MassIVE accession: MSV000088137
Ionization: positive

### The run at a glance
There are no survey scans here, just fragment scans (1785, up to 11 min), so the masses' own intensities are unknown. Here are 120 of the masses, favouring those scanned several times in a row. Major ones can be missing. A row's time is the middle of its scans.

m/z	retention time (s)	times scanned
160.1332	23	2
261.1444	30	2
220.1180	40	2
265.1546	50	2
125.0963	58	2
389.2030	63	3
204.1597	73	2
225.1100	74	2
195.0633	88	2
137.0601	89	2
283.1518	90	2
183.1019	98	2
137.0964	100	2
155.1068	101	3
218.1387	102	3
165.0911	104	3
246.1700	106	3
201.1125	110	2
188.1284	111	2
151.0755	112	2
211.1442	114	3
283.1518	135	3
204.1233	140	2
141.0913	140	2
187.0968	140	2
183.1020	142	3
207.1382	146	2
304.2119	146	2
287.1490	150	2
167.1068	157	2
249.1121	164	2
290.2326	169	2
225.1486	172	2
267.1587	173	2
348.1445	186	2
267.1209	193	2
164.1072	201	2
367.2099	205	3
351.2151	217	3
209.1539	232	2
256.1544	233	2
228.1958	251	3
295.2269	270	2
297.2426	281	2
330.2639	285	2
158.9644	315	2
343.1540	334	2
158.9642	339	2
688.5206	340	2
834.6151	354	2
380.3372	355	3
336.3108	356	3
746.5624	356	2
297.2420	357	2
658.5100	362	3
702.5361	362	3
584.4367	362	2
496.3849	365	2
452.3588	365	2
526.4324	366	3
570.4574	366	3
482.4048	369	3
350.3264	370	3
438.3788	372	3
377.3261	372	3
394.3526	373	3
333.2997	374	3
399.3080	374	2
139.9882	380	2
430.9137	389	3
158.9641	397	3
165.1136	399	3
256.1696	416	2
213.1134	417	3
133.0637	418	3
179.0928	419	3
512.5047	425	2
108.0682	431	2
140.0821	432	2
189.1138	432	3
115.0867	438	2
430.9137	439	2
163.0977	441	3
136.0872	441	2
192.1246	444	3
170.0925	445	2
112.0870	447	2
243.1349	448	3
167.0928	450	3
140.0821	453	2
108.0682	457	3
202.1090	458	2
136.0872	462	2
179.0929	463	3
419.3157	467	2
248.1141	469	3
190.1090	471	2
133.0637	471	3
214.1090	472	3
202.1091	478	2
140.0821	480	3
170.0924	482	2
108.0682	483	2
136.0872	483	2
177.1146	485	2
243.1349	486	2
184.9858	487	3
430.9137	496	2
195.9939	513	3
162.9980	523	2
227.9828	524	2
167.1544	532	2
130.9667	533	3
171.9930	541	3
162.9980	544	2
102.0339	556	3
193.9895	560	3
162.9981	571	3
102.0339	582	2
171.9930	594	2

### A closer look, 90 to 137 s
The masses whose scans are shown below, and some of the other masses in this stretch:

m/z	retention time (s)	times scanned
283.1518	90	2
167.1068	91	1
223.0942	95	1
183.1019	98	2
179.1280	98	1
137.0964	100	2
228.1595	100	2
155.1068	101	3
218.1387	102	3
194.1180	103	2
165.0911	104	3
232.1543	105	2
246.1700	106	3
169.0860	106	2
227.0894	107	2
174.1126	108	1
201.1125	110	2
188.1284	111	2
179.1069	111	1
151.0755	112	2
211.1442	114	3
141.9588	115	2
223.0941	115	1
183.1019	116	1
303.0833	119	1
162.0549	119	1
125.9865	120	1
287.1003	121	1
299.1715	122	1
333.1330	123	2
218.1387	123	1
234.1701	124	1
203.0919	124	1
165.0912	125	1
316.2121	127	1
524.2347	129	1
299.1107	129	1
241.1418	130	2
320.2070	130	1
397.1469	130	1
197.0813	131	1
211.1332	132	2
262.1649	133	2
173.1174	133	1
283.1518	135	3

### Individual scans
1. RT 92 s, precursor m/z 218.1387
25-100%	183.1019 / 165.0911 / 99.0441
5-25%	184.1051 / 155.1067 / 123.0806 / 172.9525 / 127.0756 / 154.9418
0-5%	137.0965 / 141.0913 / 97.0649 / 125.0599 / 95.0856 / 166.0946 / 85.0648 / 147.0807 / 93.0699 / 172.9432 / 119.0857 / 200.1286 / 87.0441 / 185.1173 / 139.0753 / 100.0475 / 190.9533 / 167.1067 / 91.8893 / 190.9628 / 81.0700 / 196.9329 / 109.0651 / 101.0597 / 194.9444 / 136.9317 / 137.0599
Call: The ion is C10H20NO4+. Confidence 1.00.
Assigned peaks: 183.1019 C10H15O3+ (loss of H2O + NH3); 165.0911 C10H13O2+ (loss of 2 H2O + NH3); 155.1067 C9H15O2+ (loss of CH5NO2); 141.0913 C8H13O2+ (loss of C2H7NO2); 137.0965 C9H13O+; 127.0756 C7H11O2+ (loss of C3H9NO2); 123.0806 C8H11O+; 99.0441 C5H7O2+ (loss of C5H13NO2)

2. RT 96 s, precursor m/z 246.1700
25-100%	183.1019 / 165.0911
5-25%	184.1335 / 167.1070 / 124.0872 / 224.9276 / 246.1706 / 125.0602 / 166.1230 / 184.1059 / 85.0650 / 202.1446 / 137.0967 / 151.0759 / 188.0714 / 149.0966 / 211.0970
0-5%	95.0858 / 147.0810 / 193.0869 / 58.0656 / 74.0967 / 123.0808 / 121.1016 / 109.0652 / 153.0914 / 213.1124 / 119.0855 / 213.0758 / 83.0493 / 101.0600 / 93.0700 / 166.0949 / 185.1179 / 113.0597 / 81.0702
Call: Ion C12H24NO4+, likely [M+NH4]+ of C12H20O4; structure open. Confidence 0.93.
Assigned peaks: 246.1706 C12H24NO4+ precursor; 202.1446 C10H20NO3+ (loss of C2H4O); 184.1335 C10H18NO2+ (loss of C2H6O2); 183.1019 C10H15O3+; 167.1070 C10H15O2+; 166.1230 C10H16NO+; 165.0911 C10H13O2+; 153.0914 C9H13O2+; 151.0759 C9H11O2+; 149.0966 C10H13O+; 147.0810 C10H11O+; 137.0967 C9H13O+; 125.0602 C7H9O2+; 123.0808 C8H11O+; 121.1016 C9H13+; 119.0855 C9H11+; 109.0652 C7H9O+; 95.0858 C7H11+ (loss of C5H13NO4); 85.0650 C5H9O+ (loss of C7H15NO3); 83.0493 C5H7O+ (loss of C7H17NO3)

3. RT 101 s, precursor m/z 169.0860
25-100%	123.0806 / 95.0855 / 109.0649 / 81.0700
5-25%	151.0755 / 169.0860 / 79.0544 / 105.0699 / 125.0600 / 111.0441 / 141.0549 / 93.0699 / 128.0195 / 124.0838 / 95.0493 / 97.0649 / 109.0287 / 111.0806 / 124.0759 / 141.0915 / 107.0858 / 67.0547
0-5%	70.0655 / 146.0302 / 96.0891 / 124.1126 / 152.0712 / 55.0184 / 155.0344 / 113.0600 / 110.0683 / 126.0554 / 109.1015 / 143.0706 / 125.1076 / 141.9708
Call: The ion is C9H13O3+. Confidence 1.00.
Assigned peaks: 169.0860 C9H13O3+ precursor; 151.0755 C9H11O2+ (loss of H2O); 141.0915 C8H13O2+ (loss of CO); 141.0549 C7H9O3+ (loss of C2H4); 125.0600 C7H9O2+ (loss of C2H4O); 123.0806 C8H11O+ (loss of CH2O2); 111.0806 C7H11O+ (loss of C2H2O2); 111.0441 C6H7O2+ (loss of C3H6O); 109.0649 C7H9O+ (loss of C2H4O2); 109.0287 C6H5O2+ (loss of C3H8O); 107.0858 C8H11+ (loss of CH2O3); 105.0699 C8H9+ (loss of CH2O2 + H2O); 97.0649 C6H9O+ (loss of C3H4O2); 95.0855 C7H11+ (loss of C2H2O3); 95.0493 C6H7O+ (loss of C3H6O2); 93.0699 C7H9+ (loss of C2H4O3); 81.0700 C6H9+ (loss of C3H4O3); 79.0544 C6H7+ (loss of C3H6O3); 67.0547 C5H7+ (loss of C4H6O3)

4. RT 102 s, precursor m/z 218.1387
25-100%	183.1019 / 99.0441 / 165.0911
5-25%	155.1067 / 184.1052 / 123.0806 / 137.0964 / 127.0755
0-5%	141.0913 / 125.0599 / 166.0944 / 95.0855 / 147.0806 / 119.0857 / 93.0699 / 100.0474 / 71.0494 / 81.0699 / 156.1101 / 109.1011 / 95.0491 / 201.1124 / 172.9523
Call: Ion C10H20NO4+, likely [M+NH4]+ of C10H16O4; structure open. Confidence 0.99.
Assigned peaks: 183.1019 C10H15O3+ (loss of H2O + NH3); 165.0911 C10H13O2+ (loss of 2 H2O + NH3); 155.1067 C9H15O2+ (loss of CH5NO2); 141.0913 C8H13O2+ (loss of C2H7NO2); 137.0964 C9H13O+; 127.0755 C7H11O2+ (loss of C3H9NO2); 125.0599 C7H9O2+; 123.0806 C8H11O+; 99.0441 C5H7O2+ (loss of C5H13NO2)
Structure candidates for C10H16O4 [M+NH4]+, most likely first: 6,9-dioxo-decanoic acid, CC(=O)CCC(=O)CCCCC(=O)O 0.18; not listed 0.82

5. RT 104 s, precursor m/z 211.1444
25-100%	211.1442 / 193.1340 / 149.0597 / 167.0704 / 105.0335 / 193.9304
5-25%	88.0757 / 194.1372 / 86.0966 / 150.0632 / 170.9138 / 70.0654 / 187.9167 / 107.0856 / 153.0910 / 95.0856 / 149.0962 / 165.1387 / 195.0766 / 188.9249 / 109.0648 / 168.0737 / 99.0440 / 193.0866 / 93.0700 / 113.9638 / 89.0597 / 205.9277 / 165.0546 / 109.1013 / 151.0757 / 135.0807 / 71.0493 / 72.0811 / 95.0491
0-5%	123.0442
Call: The ion is C11H19N2O2+. Confidence 0.94.
Assigned peaks: 211.1442 C11H19N2O2+ precursor; 193.1340 C11H17N2O+ (loss of H2O); 165.1387 C10H17N2+ (loss of CH2O2); 153.0910 C9H13O2+ (loss of C2H6N2); 151.0757 C9H11O2+ (loss of C2H8N2); 149.0962 C10H13O+ (loss of CH6N2O); 135.0807 C9H11O+ (loss of C2H8N2O); 123.0442 C7H7O2+ (loss of C4H12N2); 109.1013 C8H13+ (loss of C3H6N2O2); 109.0648 C7H9O+ (loss of C4H10N2O); 107.0856 C8H11+ (loss of C3H8N2O2); 105.0335 C7H5O+; 99.0440 C5H7O2+ (loss of C6H12N2); 95.0856 C7H11+ (loss of C4H8N2O2); 95.0491 C6H7O+ (loss of C5H12N2O); 93.0700 C7H9+ (loss of C4H10N2O2); 88.0757 C4H10NO+ (loss of C7H9NO); 86.0966 C5H12N+ (loss of C6H7NO2); 72.0811 C4H10N+ (loss of C7H9NO2); 71.0493 C4H7O+ (loss of C7H12N2O); 70.0654 C4H8N+ (loss of C7H11NO2)

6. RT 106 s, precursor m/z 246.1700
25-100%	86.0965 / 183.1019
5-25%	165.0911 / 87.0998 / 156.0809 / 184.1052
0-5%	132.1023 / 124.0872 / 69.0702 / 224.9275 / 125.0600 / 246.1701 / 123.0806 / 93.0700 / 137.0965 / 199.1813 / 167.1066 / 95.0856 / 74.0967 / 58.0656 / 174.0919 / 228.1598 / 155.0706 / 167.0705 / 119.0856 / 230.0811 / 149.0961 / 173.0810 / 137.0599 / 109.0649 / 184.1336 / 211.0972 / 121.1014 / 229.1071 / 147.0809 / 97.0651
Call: The ion is C12H24NO4+. Confidence 1.00. Likely class: Carboxylic acids and derivatives.
Assigned peaks: 246.1701 C12H24NO4+ precursor; 183.1019 C10H15O3+; 165.0911 C10H13O2+; 132.1023 C6H14NO2+ (loss of C6H10O2); 86.0965 C5H12N+ (loss of C7H12O4)

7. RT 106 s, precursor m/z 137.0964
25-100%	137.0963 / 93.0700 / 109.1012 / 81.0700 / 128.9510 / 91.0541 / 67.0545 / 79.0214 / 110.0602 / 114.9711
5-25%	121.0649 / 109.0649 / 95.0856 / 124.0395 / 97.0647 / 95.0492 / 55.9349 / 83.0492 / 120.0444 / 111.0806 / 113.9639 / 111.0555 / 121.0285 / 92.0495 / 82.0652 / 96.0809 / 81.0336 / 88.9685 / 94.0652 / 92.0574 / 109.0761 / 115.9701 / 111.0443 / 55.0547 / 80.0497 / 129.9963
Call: The ion is C9H13O+. Possibly formed in the source. Confidence 1.00.
Assigned peaks: 137.0963 C9H13O+ precursor; 121.0649 C8H9O+ (loss of CH4); 111.0806 C7H11O+ (loss of C2H2); 109.1012 C8H13+ (loss of CO); 109.0649 C7H9O+ (loss of C2H4); 97.0647 C6H9O+ (loss of C3H4); 95.0856 C7H11+ (loss of C2H2O); 95.0492 C6H7O+ (loss of C3H6); 93.0700 C7H9+ (loss of C2H4O); 91.0541 C7H7+ (loss of C2H6O); 83.0492 C5H7O+ (loss of C4H6); 81.0700 C6H9+ (loss of C3H4O); 81.0336 C5H5O+ (loss of C4H8); 67.0545 C5H7+ (loss of C4H6O); 55.0547 C4H7+ (loss of C5H6O)

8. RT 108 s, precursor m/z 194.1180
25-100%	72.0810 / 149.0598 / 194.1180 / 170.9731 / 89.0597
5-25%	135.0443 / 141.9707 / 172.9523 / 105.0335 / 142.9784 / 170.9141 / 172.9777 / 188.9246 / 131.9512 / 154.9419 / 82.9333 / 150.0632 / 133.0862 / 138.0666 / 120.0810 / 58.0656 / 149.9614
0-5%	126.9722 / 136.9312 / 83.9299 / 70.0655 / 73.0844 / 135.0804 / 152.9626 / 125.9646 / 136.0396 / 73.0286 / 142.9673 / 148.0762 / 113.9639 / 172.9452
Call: Ion C11H16NO2+, likely [M+H]+ of C11H15NO2; structure open. Confidence 0.93.
Assigned peaks: 194.1180 C11H16NO2+ precursor; 149.0598 C9H9O2+ (loss of C2H7N); 135.0443 C8H7O2+ (loss of C3H9N); 120.0810 C8H10N+ (loss of C3H6O2); 105.0335 C7H5O+ (loss of C4H11NO); 72.0810 C4H10N+ (loss of C7H6O2); 58.0656 C3H8N+ (loss of C8H8O2)
Structure candidates for C11H15NO2 [M+H]+, most likely first: 2-(Dimethylamino)ethyl benzoate, CN(C)CCOC(=O)c1ccccc1 0.40; not listed 0.60

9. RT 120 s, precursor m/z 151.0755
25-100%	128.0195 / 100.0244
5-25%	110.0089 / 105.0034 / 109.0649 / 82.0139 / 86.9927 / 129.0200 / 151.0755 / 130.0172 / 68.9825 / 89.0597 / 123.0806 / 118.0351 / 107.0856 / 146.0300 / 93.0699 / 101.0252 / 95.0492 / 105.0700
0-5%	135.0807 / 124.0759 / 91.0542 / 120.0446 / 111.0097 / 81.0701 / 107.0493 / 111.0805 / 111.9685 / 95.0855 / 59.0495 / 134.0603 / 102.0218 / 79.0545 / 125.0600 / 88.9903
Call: The ion is C9H11O2+. Possibly formed in the source. Much of the strong signal is not assigned to this ion.

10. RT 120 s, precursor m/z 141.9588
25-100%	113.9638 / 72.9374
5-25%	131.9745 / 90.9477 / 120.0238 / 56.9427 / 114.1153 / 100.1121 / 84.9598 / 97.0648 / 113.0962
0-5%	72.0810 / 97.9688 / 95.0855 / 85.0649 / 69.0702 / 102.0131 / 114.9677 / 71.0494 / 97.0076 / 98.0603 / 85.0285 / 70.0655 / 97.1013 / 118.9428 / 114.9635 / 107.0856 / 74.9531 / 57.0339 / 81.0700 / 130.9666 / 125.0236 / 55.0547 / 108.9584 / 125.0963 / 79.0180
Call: Likely inorganic or metal-containing ion. Confidence 0.80.

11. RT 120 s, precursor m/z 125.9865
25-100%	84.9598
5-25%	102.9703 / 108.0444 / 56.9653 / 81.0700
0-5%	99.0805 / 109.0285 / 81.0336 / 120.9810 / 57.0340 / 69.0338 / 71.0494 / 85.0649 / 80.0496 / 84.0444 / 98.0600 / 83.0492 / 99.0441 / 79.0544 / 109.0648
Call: Reads as calcium adduct ion (CaC3H4NO2+). Confidence 0.65.

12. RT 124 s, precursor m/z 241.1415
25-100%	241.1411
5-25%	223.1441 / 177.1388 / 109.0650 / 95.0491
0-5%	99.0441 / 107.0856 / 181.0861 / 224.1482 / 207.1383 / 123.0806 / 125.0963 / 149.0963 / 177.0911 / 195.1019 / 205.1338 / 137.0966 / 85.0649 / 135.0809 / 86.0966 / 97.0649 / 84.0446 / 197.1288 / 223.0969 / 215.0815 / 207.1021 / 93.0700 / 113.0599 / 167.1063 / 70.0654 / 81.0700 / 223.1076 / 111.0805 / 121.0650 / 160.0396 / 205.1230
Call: Fragments with one fitting formula: 111.0805 C7H11O+, 99.0441 C5H7O2+, 95.0491 C6H7O+, 86.0966 C5H12N+, 85.0649 C5H9O+, 70.0654 C4H8N+.

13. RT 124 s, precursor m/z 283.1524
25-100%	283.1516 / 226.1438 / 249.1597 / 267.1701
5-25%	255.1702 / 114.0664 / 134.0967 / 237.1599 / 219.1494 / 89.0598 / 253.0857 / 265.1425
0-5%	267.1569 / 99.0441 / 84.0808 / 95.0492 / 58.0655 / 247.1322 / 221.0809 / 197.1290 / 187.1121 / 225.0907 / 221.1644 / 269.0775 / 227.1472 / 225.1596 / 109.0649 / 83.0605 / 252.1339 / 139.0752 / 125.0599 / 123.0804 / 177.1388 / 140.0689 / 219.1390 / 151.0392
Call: Tentative composition C13H24NaO5+. A better scan would help confirm this. Much of the strong signal is not assigned to this ion.

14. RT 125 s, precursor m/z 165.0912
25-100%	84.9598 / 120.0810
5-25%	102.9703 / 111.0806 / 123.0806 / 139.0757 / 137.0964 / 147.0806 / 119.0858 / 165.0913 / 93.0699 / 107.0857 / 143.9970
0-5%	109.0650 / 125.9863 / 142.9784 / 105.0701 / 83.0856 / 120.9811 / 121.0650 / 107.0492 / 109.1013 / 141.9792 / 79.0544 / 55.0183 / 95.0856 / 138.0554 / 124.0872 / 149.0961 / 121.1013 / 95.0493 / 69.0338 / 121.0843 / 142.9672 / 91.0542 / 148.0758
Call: Neutral losses: C2H2O to 123.0806. Fragments with one fitting formula: 139.0757 C8H11O2+, 137.0964 C9H13O+, 123.0806 C8H11O+, 120.0810 C8H10N+, 119.0858 C9H11+, 111.0806 C7H11O+, 107.0857 C8H11+, 93.0699 C7H9+.

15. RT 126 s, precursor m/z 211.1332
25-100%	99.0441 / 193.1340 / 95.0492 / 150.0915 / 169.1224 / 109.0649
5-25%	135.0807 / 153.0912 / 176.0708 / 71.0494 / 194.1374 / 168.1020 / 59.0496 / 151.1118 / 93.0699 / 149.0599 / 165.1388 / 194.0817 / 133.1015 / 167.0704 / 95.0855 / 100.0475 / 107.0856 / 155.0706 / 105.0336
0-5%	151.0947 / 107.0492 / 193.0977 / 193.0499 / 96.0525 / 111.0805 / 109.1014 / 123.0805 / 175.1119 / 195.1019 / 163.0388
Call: Ion C12H19O3+, likely [M+H]+ of C12H18O3; structure open. Confidence 0.86.
Assigned peaks: 169.1224 C10H17O2+ (loss of C2H2O); 167.0704 C9H11O3+ (loss of C3H8); 155.0706 C8H11O3+ (loss of C4H8); 153.0912 C9H13O2+ (loss of C3H6O); 151.1118 C10H15O+ (loss of C2H4O2); 149.0599 C9H9O2+; 135.0807 C9H11O+ (loss of C3H8O2); 133.1015 C10H13+ (loss of C2H6O3); 109.0649 C7H9O+ (loss of C5H10O2); 107.0856 C8H11+ (loss of C4H8O3); 107.0492 C7H7O+ (loss of C5H12O2); 105.0336 C7H5O+; 99.0441 C5H7O2+ (loss of C7H12O); 95.0855 C7H11+ (loss of C5H8O3); 95.0492 C6H7O+ (loss of C6H12O2); 93.0699 C7H9+ (loss of C5H10O3); 71.0494 C4H7O+ (loss of C8H12O2); 59.0496 C3H7O+ (loss of C9H12O2)

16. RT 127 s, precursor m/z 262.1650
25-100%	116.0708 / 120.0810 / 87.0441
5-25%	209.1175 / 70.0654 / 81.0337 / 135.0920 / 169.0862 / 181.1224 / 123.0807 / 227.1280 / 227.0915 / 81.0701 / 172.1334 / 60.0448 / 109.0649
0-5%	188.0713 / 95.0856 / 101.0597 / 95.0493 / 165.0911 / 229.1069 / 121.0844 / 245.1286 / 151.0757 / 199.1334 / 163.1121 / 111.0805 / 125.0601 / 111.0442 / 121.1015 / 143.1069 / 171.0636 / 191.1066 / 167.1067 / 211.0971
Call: Tentative composition C12H24NO5+. Confidence 0.56.
Assigned peaks: 227.1280 C12H19O4+ (loss of H2O + NH3); 209.1175 C12H17O3+ (loss of 2 H2O + NH3); 181.1224 C11H17O2+; 172.1334 C9H18NO2+ (loss of C3H6O3); 169.0862 C9H13O3+; 165.0911 C10H13O2+; 123.0807 C8H11O+; 109.0649 C7H9O+; 101.0597 C5H9O2+ (loss of C7H15NO3); 95.0856 C7H11+ (loss of C5H13NO5); 95.0493 C6H7O+; 87.0441 C4H7O2+ (loss of C8H17NO3); 81.0701 C6H9+ (loss of C6H15NO5); 81.0337 C5H5O+

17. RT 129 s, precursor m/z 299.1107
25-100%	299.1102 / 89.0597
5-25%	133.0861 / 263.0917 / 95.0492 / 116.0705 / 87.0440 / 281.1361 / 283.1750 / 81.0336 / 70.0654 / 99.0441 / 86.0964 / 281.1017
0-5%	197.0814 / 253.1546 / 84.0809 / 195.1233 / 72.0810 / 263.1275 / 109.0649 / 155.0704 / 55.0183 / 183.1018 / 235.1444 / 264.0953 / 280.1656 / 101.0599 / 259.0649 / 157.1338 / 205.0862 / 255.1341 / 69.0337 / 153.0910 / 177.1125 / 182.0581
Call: Fragments with one fitting formula: 155.0704 C8H11O3+, 133.0861 C6H13O3+, 116.0705 C5H10NO2+, 109.0649 C7H9O+, 101.0599 C5H9O2+, 99.0441 C5H7O2+, 95.0492 C6H7O+, 89.0597 C4H9O2+, 87.0440 C4H7O2+, 86.0964 C5H12N+, 84.0809 C5H10N+, 81.0336 C5H5O+, 72.0810 C4H10N+, 70.0654 C4H8N+, 69.0337 C4H5O+, 55.0183 C3H3O+.

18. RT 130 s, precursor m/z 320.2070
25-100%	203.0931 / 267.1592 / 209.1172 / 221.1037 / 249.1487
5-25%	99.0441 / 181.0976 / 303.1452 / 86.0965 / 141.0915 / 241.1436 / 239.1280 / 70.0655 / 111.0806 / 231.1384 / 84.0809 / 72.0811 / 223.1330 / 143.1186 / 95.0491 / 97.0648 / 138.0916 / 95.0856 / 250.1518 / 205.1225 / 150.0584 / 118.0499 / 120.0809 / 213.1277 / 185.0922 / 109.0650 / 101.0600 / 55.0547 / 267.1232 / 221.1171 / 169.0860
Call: Tentative composition C15H30NO6+. A better scan would help confirm this. Confidence 0.88.
Assigned peaks: 267.1592 C15H23O4+ (loss of 2 H2O + NH3); 249.1487 C15H21O3+; 241.1436 C13H21O4+; 239.1280 C13H19O4+; 231.1384 C15H19O2+; 223.1330 C13H19O3+; 221.1171 C13H17O3+; 209.1172 C12H17O3+; 205.1225 C13H17O2+; 169.0860 C9H13O3+; 141.0915 C8H13O2+ (loss of C7H17NO4); 111.0806 C7H11O+; 109.0650 C7H9O+; 101.0600 C5H9O2+; 99.0441 C5H7O2+; 97.0648 C6H9O+; 95.0856 C7H11+; 95.0491 C6H7O+; 55.0547 C4H7+

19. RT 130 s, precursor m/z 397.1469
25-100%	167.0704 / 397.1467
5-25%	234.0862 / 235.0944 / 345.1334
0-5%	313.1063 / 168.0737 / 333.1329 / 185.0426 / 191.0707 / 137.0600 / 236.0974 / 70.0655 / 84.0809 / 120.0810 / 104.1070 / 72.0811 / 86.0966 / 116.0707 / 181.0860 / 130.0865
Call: Tentatively Dihydrosyringin, COc1cc(CCCO)cc(OC)c1OC1OC(CO)C(O)C(O)C1O or a related isomer (C17H26O9, [M+Na]+). Confidence 0.51.
Assigned peaks: 397.1467 C17H26NaO9+ precursor; 235.0944 C11H16NaO4+ (loss of C6H10O5); 234.0862 C11H15NaO4+•; 167.0704 C9H11O3+
Structure candidates for C17H26O9 [M+Na]+, most likely first: Dihydrosyringin, COc1cc(CCCO)cc(OC)c1OC1OC(CO)C(O)C(O)C1O 0.41; not listed 0.59

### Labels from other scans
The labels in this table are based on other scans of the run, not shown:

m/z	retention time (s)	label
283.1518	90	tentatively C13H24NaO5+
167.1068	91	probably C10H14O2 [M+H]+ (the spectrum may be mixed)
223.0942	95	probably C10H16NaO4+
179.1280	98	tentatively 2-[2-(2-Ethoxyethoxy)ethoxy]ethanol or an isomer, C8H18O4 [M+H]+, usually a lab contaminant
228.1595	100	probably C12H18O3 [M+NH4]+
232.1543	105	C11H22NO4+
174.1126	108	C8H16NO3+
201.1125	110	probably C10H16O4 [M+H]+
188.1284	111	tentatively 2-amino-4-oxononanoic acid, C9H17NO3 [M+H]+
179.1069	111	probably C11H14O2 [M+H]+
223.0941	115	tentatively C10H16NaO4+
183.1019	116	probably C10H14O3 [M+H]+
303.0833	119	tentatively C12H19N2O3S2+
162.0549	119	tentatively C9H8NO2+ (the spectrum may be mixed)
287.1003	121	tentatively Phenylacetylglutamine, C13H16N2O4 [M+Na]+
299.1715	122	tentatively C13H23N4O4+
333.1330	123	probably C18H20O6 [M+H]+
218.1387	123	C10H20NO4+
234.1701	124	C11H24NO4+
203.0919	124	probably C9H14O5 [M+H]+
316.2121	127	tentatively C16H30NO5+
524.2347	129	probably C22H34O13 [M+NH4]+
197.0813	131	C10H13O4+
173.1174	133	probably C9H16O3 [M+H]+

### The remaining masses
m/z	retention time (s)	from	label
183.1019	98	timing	probably [M+H-H2O]+ of the molecule that gives 218.1387 (C10H16O4)
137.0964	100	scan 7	C9H13O+
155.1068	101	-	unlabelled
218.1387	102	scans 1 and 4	probably C10H16O4 [M+NH4]+
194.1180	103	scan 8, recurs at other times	probably C11H15NO2 [M+H]+ (perhaps background, or a peak's tail)
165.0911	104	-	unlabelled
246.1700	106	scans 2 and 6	probably C12H20O4 [M+NH4]+
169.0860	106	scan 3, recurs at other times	C9H13O3+ (perhaps background, or a peak's tail)
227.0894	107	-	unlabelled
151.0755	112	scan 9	probably C9H11O2+ (the spectrum may be mixed)
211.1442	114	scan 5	C11H19N2O2+
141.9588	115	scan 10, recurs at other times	probably an inorganic or metal-containing ion (perhaps background, or a peak's tail)
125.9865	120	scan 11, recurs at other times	probably a calcium adduct ion (perhaps background, or a peak's tail)
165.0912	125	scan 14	unlabelled
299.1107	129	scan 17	unlabelled
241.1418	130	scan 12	unlabelled
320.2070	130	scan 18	tentatively C15H30NO6+
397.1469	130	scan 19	tentatively Dihydrosyringin or an isomer, C17H26O9 [M+Na]+
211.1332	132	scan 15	probably C12H18O3 [M+H]+
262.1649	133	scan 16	tentatively C12H24NO5+
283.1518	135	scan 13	tentatively C13H24NaO5+ (the spectrum may be mixed)

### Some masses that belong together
- At 102 s, 2 masses probably come from one molecule, C10H16O4: 218.1387 [M+NH4]+ and 183.1019 [M+H-H2O]+.